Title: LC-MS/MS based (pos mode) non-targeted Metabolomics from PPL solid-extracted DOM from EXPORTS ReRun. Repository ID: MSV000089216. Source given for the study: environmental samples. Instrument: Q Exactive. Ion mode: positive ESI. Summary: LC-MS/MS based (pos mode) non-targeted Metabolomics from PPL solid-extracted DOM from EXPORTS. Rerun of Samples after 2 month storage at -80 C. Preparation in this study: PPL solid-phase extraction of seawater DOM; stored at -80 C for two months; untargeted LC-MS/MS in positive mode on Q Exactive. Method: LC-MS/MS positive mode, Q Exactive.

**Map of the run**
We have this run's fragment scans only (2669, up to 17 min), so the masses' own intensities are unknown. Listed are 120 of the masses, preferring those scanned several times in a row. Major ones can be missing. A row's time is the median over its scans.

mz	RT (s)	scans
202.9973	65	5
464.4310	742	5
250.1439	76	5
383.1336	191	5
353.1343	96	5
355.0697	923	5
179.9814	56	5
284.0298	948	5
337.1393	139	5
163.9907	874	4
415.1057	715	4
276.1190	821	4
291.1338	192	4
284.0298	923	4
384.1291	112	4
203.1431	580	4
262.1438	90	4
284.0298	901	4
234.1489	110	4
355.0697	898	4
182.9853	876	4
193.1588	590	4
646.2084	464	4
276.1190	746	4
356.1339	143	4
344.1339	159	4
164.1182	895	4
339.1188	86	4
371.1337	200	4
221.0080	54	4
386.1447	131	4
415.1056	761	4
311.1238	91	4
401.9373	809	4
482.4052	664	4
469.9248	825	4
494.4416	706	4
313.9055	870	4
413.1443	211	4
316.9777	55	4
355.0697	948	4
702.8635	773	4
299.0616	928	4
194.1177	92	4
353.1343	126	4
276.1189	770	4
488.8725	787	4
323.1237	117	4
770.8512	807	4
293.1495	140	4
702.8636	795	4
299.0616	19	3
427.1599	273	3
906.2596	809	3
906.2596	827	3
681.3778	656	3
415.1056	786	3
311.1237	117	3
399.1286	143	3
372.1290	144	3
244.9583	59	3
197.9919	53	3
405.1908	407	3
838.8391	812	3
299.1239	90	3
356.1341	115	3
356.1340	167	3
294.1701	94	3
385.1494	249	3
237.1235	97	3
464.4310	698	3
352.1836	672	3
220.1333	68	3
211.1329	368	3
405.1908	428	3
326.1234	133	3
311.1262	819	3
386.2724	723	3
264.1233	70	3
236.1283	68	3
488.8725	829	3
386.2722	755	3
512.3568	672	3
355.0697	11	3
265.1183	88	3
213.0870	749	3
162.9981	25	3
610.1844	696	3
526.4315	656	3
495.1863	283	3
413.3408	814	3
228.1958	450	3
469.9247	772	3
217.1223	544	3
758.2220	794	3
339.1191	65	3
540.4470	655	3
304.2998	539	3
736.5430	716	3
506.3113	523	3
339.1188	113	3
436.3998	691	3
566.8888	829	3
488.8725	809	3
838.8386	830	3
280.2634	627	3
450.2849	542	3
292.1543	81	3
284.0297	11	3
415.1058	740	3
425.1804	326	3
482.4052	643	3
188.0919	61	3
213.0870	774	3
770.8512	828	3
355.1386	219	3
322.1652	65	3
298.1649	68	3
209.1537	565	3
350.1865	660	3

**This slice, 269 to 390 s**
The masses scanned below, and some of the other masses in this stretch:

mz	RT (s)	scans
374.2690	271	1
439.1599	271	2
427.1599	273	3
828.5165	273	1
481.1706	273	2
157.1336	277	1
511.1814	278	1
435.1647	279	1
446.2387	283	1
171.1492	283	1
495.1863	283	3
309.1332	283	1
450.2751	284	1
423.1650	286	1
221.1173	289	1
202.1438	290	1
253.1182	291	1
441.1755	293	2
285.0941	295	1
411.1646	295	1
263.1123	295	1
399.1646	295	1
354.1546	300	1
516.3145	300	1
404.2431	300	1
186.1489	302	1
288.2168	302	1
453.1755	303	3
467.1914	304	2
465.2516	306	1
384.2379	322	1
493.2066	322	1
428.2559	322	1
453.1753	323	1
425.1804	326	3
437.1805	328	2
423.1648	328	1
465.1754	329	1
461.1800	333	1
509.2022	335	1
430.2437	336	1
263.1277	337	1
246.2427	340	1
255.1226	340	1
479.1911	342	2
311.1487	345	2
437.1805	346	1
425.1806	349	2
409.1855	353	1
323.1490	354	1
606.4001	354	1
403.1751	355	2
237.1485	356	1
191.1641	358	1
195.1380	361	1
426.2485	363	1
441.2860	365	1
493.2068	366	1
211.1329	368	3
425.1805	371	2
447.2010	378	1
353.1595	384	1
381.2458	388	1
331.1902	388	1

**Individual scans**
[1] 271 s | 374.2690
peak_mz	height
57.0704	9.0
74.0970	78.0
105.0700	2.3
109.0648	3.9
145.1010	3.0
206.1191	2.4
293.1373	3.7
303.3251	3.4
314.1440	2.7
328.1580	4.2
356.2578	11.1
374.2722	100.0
Small ions: 109.0648 C7H9O+, 74.0970 C4H12N+, 57.0704 C4H9+. Formula candidates: C23H36NO3+, score 0.95. Top candidate: [M+H]+ of C23H35NO3. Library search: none.

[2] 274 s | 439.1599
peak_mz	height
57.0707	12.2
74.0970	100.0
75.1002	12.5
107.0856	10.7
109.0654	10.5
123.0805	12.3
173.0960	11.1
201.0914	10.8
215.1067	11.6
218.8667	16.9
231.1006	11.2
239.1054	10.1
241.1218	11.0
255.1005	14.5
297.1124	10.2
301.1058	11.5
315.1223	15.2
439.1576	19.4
Best ion formula, uncertain: C21H27O10+. This scan alone may not settle the call.

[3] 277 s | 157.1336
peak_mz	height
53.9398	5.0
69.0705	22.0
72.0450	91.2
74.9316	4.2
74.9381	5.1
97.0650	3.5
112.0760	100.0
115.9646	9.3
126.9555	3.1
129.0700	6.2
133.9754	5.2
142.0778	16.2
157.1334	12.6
C8H17N2O+; most likely C8H16N2O as [M+H]+. No structure assigned.
Ranked candidates for C8H16N2O [M+H]+: 43% N,N-dimethylpiperidine-1-carboxamide, CN(C)C(=O)N1CCCCC1; 57% other

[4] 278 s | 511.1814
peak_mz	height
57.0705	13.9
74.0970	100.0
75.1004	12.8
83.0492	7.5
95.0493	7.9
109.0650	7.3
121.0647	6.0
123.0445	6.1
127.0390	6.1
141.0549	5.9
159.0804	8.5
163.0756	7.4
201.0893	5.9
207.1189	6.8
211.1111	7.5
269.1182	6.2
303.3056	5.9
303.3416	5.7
Small ions: 159.0804 C11H11O+, 109.0650 C7H9O+, 95.0493 C6H7O+, 83.0492 C5H7O+, 74.0970 C4H12N+. No confident formula. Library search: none.

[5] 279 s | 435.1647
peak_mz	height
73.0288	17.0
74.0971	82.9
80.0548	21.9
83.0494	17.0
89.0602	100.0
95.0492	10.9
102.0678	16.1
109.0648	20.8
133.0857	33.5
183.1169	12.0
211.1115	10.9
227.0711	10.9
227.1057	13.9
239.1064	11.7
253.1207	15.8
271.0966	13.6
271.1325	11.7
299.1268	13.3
Best ion formula, uncertain: C22H27O9+.

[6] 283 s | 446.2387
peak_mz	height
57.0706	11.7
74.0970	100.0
Small ions: 74.0970 C4H12N+. Formula candidates: C21H36NO9+, score 0.66. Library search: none.

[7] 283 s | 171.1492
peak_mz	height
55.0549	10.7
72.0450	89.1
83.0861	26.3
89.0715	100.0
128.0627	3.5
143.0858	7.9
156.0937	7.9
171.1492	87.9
C9H19N2O+; most likely C9H18N2O as [M+H]+. No structure assigned.
Ranked candidates for C9H18N2O [M+H]+: 14% 3-Cyclohexyl-1,1-dimethylurea, CN(C)C(=O)NC1CCCCC1; 86% other

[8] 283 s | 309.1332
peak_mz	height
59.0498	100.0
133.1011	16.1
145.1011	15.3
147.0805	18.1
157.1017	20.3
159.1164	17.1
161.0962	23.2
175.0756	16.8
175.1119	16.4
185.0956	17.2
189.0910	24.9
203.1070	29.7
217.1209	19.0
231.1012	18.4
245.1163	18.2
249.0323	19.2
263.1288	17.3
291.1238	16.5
Neutral losses: H2O to 291.1238, CH2O2 to 263.1288, C6H10O5 to 147.0805, C6H8O6 to 133.1011. C16H21O6+; most likely C16H20O6 as [M+H]+. No structure assigned.

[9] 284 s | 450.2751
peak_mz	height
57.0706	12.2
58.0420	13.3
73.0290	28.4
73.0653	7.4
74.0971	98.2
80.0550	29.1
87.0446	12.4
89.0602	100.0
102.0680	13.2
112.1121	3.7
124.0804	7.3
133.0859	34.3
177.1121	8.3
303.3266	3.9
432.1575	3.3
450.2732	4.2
Small ions: 133.0859 C6H13O3+, 89.0602 C4H9O2+, 87.0446 C4H7O2+, 74.0971 C4H12N+, 73.0290 C3H5O2+. Often a marker: 133.0859 (polyethylene glycol unit), 89.0602 (polyethylene glycol unit); isomers are possible. No confident formula. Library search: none.

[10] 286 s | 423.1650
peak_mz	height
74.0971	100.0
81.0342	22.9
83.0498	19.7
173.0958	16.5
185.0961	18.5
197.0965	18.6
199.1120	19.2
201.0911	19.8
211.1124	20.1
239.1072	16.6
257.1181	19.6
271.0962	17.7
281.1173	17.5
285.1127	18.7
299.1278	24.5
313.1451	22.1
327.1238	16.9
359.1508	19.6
Neutral losses: CH2O2 + H2O to 359.1508. Best ion formula, uncertain: C21H27O9+.
Ranked candidates for C21H26O9 [M+H]+: 15% CC(=O)OCC12C(C=C(C)C(=O)C1OC(C)=O)OC1C(OC(C)=O)CC2(C)C12CO2; 85% other

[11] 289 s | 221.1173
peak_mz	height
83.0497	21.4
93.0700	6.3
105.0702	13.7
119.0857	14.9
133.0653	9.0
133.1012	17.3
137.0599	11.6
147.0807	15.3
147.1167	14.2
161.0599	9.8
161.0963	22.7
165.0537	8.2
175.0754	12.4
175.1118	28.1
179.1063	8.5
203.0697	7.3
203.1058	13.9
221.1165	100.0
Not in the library, but it fragments like Terrecyclic Acid (C=C1C(=O)CC2C3CCC(C(=O)O)C12CC3(C)C) offset by -28.0313 = -C2H4. Likely C13H16O3, observed as [M+H]+. The link is tentative.

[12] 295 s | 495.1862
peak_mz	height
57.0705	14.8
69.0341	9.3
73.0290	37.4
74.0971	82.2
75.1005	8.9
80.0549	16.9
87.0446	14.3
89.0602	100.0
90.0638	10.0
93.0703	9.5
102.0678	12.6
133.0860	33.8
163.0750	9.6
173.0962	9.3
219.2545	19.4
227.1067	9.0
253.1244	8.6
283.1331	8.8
Best ion formula, uncertain: C24H31O11+.

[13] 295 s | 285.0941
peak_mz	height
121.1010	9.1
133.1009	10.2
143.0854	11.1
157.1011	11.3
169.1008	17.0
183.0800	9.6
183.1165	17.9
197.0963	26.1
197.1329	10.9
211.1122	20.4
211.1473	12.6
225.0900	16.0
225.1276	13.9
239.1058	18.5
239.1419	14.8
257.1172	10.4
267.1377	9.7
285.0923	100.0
No confident formula. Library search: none.

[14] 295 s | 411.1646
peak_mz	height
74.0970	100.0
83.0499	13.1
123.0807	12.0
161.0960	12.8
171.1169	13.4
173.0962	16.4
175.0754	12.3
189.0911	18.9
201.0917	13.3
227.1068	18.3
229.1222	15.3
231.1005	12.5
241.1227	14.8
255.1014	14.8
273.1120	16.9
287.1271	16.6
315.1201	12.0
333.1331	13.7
Fragment formulas: 273.1120 C16H17O4+, 241.1227 C16H17O2+, 229.1222 C15H17O2+, 227.1068 C15H15O2+, 189.0911 C12H13O2+, 173.0962 C12H13O+. C20H27O9+; most likely C20H26O9 as [M+H]+. No structure assigned.

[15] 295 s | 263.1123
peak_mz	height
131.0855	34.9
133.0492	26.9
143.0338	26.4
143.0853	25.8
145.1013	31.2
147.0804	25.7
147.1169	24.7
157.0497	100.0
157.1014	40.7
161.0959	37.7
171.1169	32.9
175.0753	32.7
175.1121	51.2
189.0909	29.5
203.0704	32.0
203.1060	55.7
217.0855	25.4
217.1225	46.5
Small ions: 157.0497 C7H9O4+. No confident formula. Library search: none.

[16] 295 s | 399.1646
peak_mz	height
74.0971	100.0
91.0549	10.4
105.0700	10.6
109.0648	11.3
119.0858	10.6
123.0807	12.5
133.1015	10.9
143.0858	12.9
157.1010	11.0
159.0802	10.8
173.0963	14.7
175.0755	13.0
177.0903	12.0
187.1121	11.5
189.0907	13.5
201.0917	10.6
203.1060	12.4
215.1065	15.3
Best ion formula, uncertain: C19H27O9+. Another ion of the same compound would help confirm this.

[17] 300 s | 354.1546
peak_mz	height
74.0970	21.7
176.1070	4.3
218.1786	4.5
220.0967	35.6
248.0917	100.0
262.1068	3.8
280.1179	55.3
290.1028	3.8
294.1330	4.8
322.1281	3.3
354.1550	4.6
C17H24NO7+; most likely C17H23NO7 as [M+H]+. No structure assigned.

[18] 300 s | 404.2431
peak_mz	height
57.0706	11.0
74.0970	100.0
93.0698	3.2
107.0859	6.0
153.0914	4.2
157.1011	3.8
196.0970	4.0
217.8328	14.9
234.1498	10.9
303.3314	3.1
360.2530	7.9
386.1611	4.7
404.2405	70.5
Small ions: 107.0859 C8H11+, 74.0970 C4H12N+. Formula candidates: C23H34NO5+, score 0.64. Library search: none.

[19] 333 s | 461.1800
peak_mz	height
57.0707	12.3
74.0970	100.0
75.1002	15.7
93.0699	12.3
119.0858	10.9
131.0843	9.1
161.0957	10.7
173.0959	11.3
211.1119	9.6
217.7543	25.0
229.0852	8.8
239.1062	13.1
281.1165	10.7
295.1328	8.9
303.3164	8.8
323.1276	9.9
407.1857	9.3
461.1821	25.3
Neutral losses: C6H12O6 to 281.1165. Small ions: 119.0858 C9H11+, 93.0699 C7H9+, 74.0970 C4H12N+. No confident formula. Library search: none.

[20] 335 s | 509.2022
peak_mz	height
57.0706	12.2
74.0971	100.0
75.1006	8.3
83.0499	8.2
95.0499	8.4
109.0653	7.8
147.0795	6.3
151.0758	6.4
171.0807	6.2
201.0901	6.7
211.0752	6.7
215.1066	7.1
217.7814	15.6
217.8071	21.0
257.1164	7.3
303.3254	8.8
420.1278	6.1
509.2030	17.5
Small ions: 151.0758 C9H11O2+, 109.0653 C7H9O+, 95.0499 C6H7O+, 74.0971 C4H12N+. No confident formula. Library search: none.

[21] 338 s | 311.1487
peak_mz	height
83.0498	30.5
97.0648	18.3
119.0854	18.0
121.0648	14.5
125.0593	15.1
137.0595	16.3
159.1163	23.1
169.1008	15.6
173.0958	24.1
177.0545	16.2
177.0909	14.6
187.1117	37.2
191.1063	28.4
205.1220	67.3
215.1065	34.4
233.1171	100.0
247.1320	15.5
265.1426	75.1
Assigned ions: 233.1171 C14H17O3+, 215.1065 C14H15O2+, 205.1220 C13H17O2+, 187.1117 C13H15O+. C16H23O6+; most likely C16H22O6 as [M+H]+. No structure assigned.

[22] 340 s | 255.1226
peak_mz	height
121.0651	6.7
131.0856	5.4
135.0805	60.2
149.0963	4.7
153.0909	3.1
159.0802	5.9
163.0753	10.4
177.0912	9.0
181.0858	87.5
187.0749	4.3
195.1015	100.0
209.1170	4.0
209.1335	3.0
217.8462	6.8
Fragment formulas: 195.1015 C11H15O3+, 181.0858 C10H13O3+, 135.0805 C9H11O+. C13H19O5+; most likely C13H18O5 as [M+H]+. No structure assigned.

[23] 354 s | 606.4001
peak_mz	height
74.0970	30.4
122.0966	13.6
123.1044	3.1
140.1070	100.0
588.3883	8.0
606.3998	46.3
Ion C34H56NO8+; neutral C34H55NO8, RDBE 8; structure open.

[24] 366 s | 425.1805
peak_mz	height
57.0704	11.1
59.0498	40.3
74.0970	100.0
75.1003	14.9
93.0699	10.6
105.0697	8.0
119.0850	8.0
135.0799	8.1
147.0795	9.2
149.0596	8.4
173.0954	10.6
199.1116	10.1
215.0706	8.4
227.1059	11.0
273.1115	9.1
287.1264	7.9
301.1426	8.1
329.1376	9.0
Fragment formulas: 59.0498 C3H7O+, 57.0704 C4H9+. Best ion formula, uncertain: C21H29O9+. Much of the strong signal is not assigned to this ion.

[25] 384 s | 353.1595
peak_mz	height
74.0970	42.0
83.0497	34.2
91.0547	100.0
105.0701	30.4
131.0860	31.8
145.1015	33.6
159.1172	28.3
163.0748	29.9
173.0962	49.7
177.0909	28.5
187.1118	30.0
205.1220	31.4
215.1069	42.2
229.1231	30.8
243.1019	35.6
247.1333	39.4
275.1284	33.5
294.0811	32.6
Ion formula C18H25O7+; adduct and structure open.

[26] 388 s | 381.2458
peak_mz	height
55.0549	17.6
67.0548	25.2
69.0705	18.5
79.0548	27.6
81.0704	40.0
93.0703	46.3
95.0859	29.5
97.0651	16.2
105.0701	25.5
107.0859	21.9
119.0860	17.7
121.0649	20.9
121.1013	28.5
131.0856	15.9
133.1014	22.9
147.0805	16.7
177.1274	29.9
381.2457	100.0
Assigned product ions: 177.1274 C12H17O+, 93.0703 C7H9+, 81.0704 C6H9+. Formula only (level 4): ion C22H37O3S+; adduct uncertain.

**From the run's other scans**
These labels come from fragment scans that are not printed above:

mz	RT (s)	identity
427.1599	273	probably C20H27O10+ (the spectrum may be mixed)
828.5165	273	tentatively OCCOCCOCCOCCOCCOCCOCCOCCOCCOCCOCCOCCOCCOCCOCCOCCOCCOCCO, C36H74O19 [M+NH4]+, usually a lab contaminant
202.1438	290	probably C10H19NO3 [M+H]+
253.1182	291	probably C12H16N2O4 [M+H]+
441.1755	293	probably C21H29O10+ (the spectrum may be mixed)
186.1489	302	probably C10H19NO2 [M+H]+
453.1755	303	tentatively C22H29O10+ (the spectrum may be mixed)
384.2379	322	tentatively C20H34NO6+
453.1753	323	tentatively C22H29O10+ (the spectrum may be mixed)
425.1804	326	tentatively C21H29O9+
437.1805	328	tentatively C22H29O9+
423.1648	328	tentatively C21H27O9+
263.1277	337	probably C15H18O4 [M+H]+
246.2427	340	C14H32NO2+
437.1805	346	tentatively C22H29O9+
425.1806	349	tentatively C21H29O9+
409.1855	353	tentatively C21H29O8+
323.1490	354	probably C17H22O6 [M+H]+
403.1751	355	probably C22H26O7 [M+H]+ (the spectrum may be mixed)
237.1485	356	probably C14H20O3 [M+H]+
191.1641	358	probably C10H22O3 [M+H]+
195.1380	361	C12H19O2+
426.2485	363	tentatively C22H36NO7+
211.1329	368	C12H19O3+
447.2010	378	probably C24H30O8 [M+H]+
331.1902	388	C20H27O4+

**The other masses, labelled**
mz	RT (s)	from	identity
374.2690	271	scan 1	unassigned
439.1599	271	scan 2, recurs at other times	tentatively C21H27O10+ (perhaps background, or a peak's tail)
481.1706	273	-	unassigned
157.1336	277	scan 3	probably C8H16N2O [M+H]+
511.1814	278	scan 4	unassigned
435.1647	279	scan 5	tentatively C22H27O9+
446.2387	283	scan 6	unassigned
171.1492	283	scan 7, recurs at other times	probably C9H18N2O [M+H]+ (perhaps background, or a peak's tail)
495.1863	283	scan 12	tentatively C24H31O11+
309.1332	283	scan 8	probably C16H20O6 [M+H]+
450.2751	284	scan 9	unassigned
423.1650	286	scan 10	tentatively C21H27O9+
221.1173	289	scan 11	probably C13H16O3 [M+H]+
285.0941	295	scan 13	unassigned
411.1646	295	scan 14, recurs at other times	probably C20H26O9 [M+H]+ (perhaps background, or a peak's tail)
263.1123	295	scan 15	unassigned
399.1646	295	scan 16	tentatively C19H27O9+
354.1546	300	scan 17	probably C17H23NO7 [M+H]+
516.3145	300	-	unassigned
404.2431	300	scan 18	unassigned
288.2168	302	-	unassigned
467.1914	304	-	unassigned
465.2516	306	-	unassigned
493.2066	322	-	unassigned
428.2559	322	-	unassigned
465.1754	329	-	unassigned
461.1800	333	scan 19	unassigned
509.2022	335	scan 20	unassigned
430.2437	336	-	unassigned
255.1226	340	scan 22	probably C13H18O5 [M+H]+
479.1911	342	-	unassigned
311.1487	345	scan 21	probably C16H22O6 [M+H]+
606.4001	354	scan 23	C34H56NO8+
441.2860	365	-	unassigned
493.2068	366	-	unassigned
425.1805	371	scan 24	tentatively C21H29O9+ (the spectrum may be mixed)
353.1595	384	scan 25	C18H25O7+
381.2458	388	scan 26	C22H37O3S+